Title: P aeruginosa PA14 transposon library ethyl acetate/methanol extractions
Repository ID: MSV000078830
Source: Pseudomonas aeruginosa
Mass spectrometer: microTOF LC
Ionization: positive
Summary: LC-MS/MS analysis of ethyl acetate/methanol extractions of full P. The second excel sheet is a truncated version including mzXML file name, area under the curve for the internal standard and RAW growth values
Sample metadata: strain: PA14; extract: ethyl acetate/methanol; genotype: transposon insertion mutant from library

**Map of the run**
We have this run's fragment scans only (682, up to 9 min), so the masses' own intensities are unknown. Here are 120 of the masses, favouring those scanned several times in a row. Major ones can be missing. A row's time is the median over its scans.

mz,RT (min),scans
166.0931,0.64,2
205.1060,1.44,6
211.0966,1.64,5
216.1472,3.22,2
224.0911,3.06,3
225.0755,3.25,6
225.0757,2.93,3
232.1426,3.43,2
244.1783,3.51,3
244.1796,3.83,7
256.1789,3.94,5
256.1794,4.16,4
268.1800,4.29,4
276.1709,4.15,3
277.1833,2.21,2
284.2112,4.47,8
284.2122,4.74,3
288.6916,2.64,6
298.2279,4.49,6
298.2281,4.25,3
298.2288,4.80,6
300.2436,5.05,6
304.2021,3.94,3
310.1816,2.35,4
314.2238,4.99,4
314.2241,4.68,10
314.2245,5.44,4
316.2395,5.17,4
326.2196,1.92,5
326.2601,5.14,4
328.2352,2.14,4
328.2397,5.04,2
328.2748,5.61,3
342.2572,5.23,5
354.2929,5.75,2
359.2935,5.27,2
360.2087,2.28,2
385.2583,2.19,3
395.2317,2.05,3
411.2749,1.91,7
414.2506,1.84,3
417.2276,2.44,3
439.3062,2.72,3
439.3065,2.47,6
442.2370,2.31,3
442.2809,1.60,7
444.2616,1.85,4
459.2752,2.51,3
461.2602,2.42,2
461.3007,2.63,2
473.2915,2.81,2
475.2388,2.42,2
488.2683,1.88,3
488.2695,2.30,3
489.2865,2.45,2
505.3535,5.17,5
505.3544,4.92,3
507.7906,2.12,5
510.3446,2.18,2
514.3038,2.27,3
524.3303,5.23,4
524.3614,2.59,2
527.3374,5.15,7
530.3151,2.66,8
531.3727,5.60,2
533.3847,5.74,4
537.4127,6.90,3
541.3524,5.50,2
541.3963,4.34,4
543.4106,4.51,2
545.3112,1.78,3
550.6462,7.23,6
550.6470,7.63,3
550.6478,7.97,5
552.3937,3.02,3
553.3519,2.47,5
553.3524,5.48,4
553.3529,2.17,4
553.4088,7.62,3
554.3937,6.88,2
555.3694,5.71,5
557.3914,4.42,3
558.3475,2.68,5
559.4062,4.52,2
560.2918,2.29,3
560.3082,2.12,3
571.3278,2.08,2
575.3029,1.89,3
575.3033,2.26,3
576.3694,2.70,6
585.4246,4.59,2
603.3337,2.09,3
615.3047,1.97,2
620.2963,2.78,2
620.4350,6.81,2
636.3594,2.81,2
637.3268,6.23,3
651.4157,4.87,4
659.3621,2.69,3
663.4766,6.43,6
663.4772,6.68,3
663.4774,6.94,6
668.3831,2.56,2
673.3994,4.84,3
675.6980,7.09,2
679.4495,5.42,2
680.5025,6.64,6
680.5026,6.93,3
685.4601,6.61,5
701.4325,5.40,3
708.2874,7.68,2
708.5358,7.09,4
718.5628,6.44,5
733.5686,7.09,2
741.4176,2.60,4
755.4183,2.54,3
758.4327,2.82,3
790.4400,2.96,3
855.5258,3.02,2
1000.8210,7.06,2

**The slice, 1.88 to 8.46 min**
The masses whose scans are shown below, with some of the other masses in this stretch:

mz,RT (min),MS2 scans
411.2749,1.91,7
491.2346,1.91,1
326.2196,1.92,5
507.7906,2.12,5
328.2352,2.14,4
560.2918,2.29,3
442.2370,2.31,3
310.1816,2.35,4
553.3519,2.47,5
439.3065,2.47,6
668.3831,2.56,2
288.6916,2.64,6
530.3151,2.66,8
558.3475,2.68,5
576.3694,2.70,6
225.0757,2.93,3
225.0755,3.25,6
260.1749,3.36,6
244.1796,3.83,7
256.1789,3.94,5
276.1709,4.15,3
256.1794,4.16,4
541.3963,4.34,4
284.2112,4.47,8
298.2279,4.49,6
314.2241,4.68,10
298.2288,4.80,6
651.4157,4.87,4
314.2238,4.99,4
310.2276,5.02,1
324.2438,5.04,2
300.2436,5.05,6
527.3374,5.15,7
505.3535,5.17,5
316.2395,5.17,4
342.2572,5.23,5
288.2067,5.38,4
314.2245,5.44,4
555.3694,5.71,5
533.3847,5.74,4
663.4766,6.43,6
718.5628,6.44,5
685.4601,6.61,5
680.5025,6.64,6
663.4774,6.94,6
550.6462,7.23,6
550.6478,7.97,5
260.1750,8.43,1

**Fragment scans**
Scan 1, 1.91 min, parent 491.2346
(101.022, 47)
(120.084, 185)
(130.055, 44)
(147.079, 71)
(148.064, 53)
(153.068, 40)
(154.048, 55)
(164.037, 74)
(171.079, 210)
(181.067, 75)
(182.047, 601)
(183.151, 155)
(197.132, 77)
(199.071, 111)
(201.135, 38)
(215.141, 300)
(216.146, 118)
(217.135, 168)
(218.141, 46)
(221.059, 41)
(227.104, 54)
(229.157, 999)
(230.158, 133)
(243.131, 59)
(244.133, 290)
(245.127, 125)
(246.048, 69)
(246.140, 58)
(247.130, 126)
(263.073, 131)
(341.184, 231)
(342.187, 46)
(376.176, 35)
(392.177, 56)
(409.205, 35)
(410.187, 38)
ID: Tentative composition C24H35N4O5S+. The call may need more than this one scan. (p = 0.67).
Fragment ions:
- 120.084 C5H14NS+
- 147.079 C10H11O+
- 164.037 C5H10NO3S+
- 182.047 C5H12NO4S+
- 183.151 C10H19N2O+
- 197.132 C15H17+
- 199.071 C8H11N2O4+
- 244.133 C15H18NO2+
- 245.127 C14H17N2O2+
- 246.048 C11H8N3O4+
- 392.177 C23H26N3OS+
Chance of each structure for C24H34N4O5S [M+H]+:
- CSCCC(N)C(=O)N1CCCC1C(=O)NC(Cc1ccccc1)C(=O)N1CCCC1C(=O)O (in silico) 10%
- none of these 90%

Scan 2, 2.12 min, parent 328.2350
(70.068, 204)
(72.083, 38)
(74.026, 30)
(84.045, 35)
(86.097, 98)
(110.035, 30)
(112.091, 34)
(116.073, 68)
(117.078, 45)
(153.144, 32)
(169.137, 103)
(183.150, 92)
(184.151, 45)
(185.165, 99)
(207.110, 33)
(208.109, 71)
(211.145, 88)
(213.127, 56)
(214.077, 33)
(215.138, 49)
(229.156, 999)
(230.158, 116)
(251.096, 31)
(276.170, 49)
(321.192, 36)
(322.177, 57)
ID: Tentative composition C14H34NO7+. The call may need more than this one scan. Much of the strong signal is not assigned to this ion.

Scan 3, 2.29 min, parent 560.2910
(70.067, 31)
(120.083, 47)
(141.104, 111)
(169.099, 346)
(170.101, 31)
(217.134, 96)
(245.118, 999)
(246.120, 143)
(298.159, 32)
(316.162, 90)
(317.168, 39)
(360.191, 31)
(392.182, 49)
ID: C24H42N5O10+; most likely C24H41N5O10 as [M+H]+. No structure assigned. A better scan would help confirm this. (p = 0.78).
Fragment ions:
- 141.104 C7H13N2O+
- 169.099 C13H13+
- 217.134 C13H17N2O+
- 245.118 C15H17O3+
Chance of each structure for C24H41N5O10 [M+H]+:
- CCC(C)C(NC(=O)C(CCC(=O)O)NC(=O)C(N)C(C)O)C(=O)N1CCCC1C(=O)NC(C(=O)O)C(C)O (in silico) 9%
- CC(C)CC(NC(=O)C(CCC(=O)O)NC(=O)C(N)C(C)O)C(=O)N1CCCC1C(=O)NC(C(=O)O)C(C)O (in silico) 5%
- none of these 86%

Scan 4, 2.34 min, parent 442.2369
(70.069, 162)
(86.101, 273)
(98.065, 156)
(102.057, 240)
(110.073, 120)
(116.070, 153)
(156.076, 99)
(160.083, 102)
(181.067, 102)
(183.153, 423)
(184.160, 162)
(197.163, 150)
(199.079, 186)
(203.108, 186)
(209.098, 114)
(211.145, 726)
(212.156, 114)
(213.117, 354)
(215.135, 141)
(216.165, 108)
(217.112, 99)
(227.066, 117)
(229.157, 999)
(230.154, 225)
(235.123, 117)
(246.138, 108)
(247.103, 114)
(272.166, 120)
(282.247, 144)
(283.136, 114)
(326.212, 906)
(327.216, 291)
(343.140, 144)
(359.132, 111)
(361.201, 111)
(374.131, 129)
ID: Tentative composition C24H32N3O5+. Another ion of the same compound would help confirm this. (p = 0.65).
Fragment ions:
- 102.057 C4H8NO2+
- 116.070 C5H10NO2+
- 156.076 C6H10N3O2+
- 197.163 C11H21N2O+
- 203.108 C13H15O2+
- 209.098 C15H13O+
- 211.145 C11H19N2O2+
- 227.066 C9H11N2O5+
- 230.154 C15H20NO+
- 235.123 C16H15N2+
- 272.166 C17H22NO2+
- 326.212 C21H28NO2+
- 361.201 C21H29O5+

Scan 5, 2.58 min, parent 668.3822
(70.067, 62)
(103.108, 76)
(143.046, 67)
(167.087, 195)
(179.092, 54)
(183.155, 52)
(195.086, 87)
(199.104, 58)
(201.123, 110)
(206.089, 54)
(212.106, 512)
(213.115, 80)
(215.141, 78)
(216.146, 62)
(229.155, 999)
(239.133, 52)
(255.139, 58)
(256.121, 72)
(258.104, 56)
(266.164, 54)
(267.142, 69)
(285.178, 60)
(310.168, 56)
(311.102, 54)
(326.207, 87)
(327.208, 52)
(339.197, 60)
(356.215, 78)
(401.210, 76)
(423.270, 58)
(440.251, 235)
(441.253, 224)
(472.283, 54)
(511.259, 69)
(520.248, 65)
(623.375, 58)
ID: Tentative composition C29H50N9O9+. A better scan would help confirm this. (p = 0.79).
Fragment ions:
- 143.046 C5H7N2O3+
- 212.106 C14H14NO+
- 216.146 C8H18N5O2+
- 229.155 C11H21N2O3+
- 239.133 C7H19N4O5+
- 256.121 C13H14N5O+

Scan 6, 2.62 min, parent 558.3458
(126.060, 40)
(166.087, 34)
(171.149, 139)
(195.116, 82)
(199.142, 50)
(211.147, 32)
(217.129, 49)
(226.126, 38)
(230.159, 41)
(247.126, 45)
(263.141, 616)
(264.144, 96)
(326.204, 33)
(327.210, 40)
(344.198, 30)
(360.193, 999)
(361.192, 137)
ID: Tentative composition C28H44N7O5+. Another ion of the same compound would help confirm this. (p = 0.51).
Fragment ions:
- 171.149 C9H19N2O+
- 195.116 C15H15+
- 217.129 C8H17N4O3+
- 230.159 C9H20N5O2+
- 247.126 C10H19N2O5+
- 360.193 C19H26N3O4+

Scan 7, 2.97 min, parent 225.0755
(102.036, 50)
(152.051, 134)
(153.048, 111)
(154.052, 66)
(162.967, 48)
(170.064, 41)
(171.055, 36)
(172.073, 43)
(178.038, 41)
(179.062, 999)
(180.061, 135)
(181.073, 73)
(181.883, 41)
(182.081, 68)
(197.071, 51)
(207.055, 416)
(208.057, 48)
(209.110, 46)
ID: Tentative composition C12H9N4O+.

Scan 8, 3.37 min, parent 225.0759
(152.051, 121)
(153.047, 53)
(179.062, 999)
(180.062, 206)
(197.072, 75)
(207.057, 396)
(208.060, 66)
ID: Tentative composition C12H9N4O+.

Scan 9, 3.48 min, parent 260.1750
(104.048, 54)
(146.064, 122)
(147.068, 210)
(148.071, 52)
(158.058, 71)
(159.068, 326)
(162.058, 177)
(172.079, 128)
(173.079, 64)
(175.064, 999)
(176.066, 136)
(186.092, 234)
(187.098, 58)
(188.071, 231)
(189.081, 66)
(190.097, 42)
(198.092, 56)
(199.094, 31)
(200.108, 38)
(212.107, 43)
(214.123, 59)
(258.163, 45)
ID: Reads as calcium adduct ion (CaC15H26N+). (p = 0.82)

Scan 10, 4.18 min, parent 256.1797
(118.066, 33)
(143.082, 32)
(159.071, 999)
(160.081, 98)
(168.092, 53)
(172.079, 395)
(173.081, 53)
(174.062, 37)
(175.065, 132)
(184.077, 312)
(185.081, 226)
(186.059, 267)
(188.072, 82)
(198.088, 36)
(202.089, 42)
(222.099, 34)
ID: Reads as calcium adduct ion (CaC12H28N2O+). A better scan would help confirm this. (p = 0.64)

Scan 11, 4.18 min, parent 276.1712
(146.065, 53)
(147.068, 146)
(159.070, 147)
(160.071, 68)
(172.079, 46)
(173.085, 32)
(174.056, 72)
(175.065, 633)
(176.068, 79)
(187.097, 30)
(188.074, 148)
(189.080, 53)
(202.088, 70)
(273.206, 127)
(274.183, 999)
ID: Tentative composition C15H22N3O2+. The call may need more than this one scan.

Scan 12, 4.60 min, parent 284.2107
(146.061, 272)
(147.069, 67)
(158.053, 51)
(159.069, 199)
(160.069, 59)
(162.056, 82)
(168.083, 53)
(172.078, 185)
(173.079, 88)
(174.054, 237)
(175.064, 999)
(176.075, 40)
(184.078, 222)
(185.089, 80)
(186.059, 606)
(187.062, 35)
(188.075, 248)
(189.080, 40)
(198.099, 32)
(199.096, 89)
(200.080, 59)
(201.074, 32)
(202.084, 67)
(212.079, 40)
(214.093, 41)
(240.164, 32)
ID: Reads as calcium adduct ion (CaC14H32N2O+). A better scan would help confirm this. (p = 0.79)

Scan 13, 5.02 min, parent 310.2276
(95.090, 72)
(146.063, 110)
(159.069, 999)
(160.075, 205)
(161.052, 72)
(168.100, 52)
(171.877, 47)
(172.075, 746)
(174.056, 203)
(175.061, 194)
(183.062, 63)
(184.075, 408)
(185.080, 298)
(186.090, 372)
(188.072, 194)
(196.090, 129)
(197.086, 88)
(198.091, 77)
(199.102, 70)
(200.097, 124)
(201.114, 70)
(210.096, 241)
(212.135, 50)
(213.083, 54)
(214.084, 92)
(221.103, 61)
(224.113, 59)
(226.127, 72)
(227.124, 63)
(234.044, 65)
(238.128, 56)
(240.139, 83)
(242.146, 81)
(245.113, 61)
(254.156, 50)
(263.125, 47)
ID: Reads as calcium adduct ion (CaC16H34N2O+). (p = 0.59)

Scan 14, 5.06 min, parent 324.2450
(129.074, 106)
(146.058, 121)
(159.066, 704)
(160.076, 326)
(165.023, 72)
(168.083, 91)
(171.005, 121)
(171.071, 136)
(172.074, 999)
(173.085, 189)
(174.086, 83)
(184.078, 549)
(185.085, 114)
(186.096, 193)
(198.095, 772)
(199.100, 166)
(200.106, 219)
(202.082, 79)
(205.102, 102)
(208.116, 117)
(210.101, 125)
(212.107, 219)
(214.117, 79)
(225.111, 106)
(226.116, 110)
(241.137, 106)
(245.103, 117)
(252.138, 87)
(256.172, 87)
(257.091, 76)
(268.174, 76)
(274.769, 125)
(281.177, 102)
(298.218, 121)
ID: Reads as calcium adduct ion (CaC17H36N2O+). (p = 0.70)

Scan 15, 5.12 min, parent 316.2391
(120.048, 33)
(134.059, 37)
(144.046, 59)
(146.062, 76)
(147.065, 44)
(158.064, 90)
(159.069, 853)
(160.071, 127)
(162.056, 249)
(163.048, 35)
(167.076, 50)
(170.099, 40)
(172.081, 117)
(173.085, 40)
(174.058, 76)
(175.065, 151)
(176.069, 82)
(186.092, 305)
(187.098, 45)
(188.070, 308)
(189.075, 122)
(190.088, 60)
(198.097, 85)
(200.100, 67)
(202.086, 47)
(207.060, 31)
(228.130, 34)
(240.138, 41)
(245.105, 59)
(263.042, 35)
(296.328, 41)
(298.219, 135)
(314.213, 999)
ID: Reads as calcium adduct ion (CaC15H36N2O2+). A better scan would help confirm this. (p = 0.76)

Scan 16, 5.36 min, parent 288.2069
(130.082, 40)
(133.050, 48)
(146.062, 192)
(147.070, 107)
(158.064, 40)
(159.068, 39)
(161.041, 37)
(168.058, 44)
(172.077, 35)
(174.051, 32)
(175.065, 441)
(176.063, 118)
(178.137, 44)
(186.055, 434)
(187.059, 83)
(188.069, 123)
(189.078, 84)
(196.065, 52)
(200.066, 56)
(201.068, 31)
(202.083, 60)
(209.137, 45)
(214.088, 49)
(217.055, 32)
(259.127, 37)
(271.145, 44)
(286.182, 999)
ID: Reads as calcium adduct ion (CaC17H30N+). (p = 0.56)

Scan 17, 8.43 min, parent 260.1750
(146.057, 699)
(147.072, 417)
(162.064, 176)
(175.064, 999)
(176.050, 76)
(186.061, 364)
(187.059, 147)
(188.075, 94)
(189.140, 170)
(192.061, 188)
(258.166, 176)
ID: Reads as calcium adduct ion (CaC11H28N2O2+). (p = 0.57)

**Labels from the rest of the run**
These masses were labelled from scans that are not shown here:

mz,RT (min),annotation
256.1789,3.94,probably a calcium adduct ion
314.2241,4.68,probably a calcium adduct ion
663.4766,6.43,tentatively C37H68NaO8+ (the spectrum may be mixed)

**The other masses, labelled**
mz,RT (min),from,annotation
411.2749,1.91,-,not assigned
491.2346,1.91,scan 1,tentatively C24H35N4O5S+
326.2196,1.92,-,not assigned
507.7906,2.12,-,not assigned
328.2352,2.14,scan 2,tentatively C14H34NO7+ (the spectrum may be mixed)
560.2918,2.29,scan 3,probably C24H41N5O10 [M+H]+
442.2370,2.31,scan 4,tentatively C24H32N3O5+
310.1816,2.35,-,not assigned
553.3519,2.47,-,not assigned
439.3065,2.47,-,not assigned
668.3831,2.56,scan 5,tentatively C29H50N9O9+
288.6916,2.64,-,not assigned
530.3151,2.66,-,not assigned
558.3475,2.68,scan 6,tentatively C28H44N7O5+
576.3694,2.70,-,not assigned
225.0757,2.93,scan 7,tentatively C12H9N4O+
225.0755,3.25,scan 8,tentatively C12H9N4O+
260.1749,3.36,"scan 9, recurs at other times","probably a calcium adduct ion (perhaps background, or a peak's tail)"
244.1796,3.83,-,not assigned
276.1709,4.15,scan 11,tentatively C15H22N3O2+
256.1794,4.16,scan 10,probably a calcium adduct ion
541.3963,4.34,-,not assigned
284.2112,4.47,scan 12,probably a calcium adduct ion
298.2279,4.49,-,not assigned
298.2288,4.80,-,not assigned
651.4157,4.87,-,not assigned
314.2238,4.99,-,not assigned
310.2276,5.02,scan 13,probably a calcium adduct ion
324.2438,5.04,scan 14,probably a calcium adduct ion
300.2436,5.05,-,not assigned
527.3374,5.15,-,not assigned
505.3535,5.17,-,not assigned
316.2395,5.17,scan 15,probably a calcium adduct ion
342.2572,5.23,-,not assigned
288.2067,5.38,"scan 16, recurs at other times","probably a calcium adduct ion (perhaps background, or a peak's tail)"
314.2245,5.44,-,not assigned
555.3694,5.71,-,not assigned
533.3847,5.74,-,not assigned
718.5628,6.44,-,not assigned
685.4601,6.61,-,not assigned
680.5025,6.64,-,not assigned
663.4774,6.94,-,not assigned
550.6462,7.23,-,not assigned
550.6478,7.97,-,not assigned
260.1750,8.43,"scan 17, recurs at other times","probably a calcium adduct ion (perhaps background, or a peak's tail)"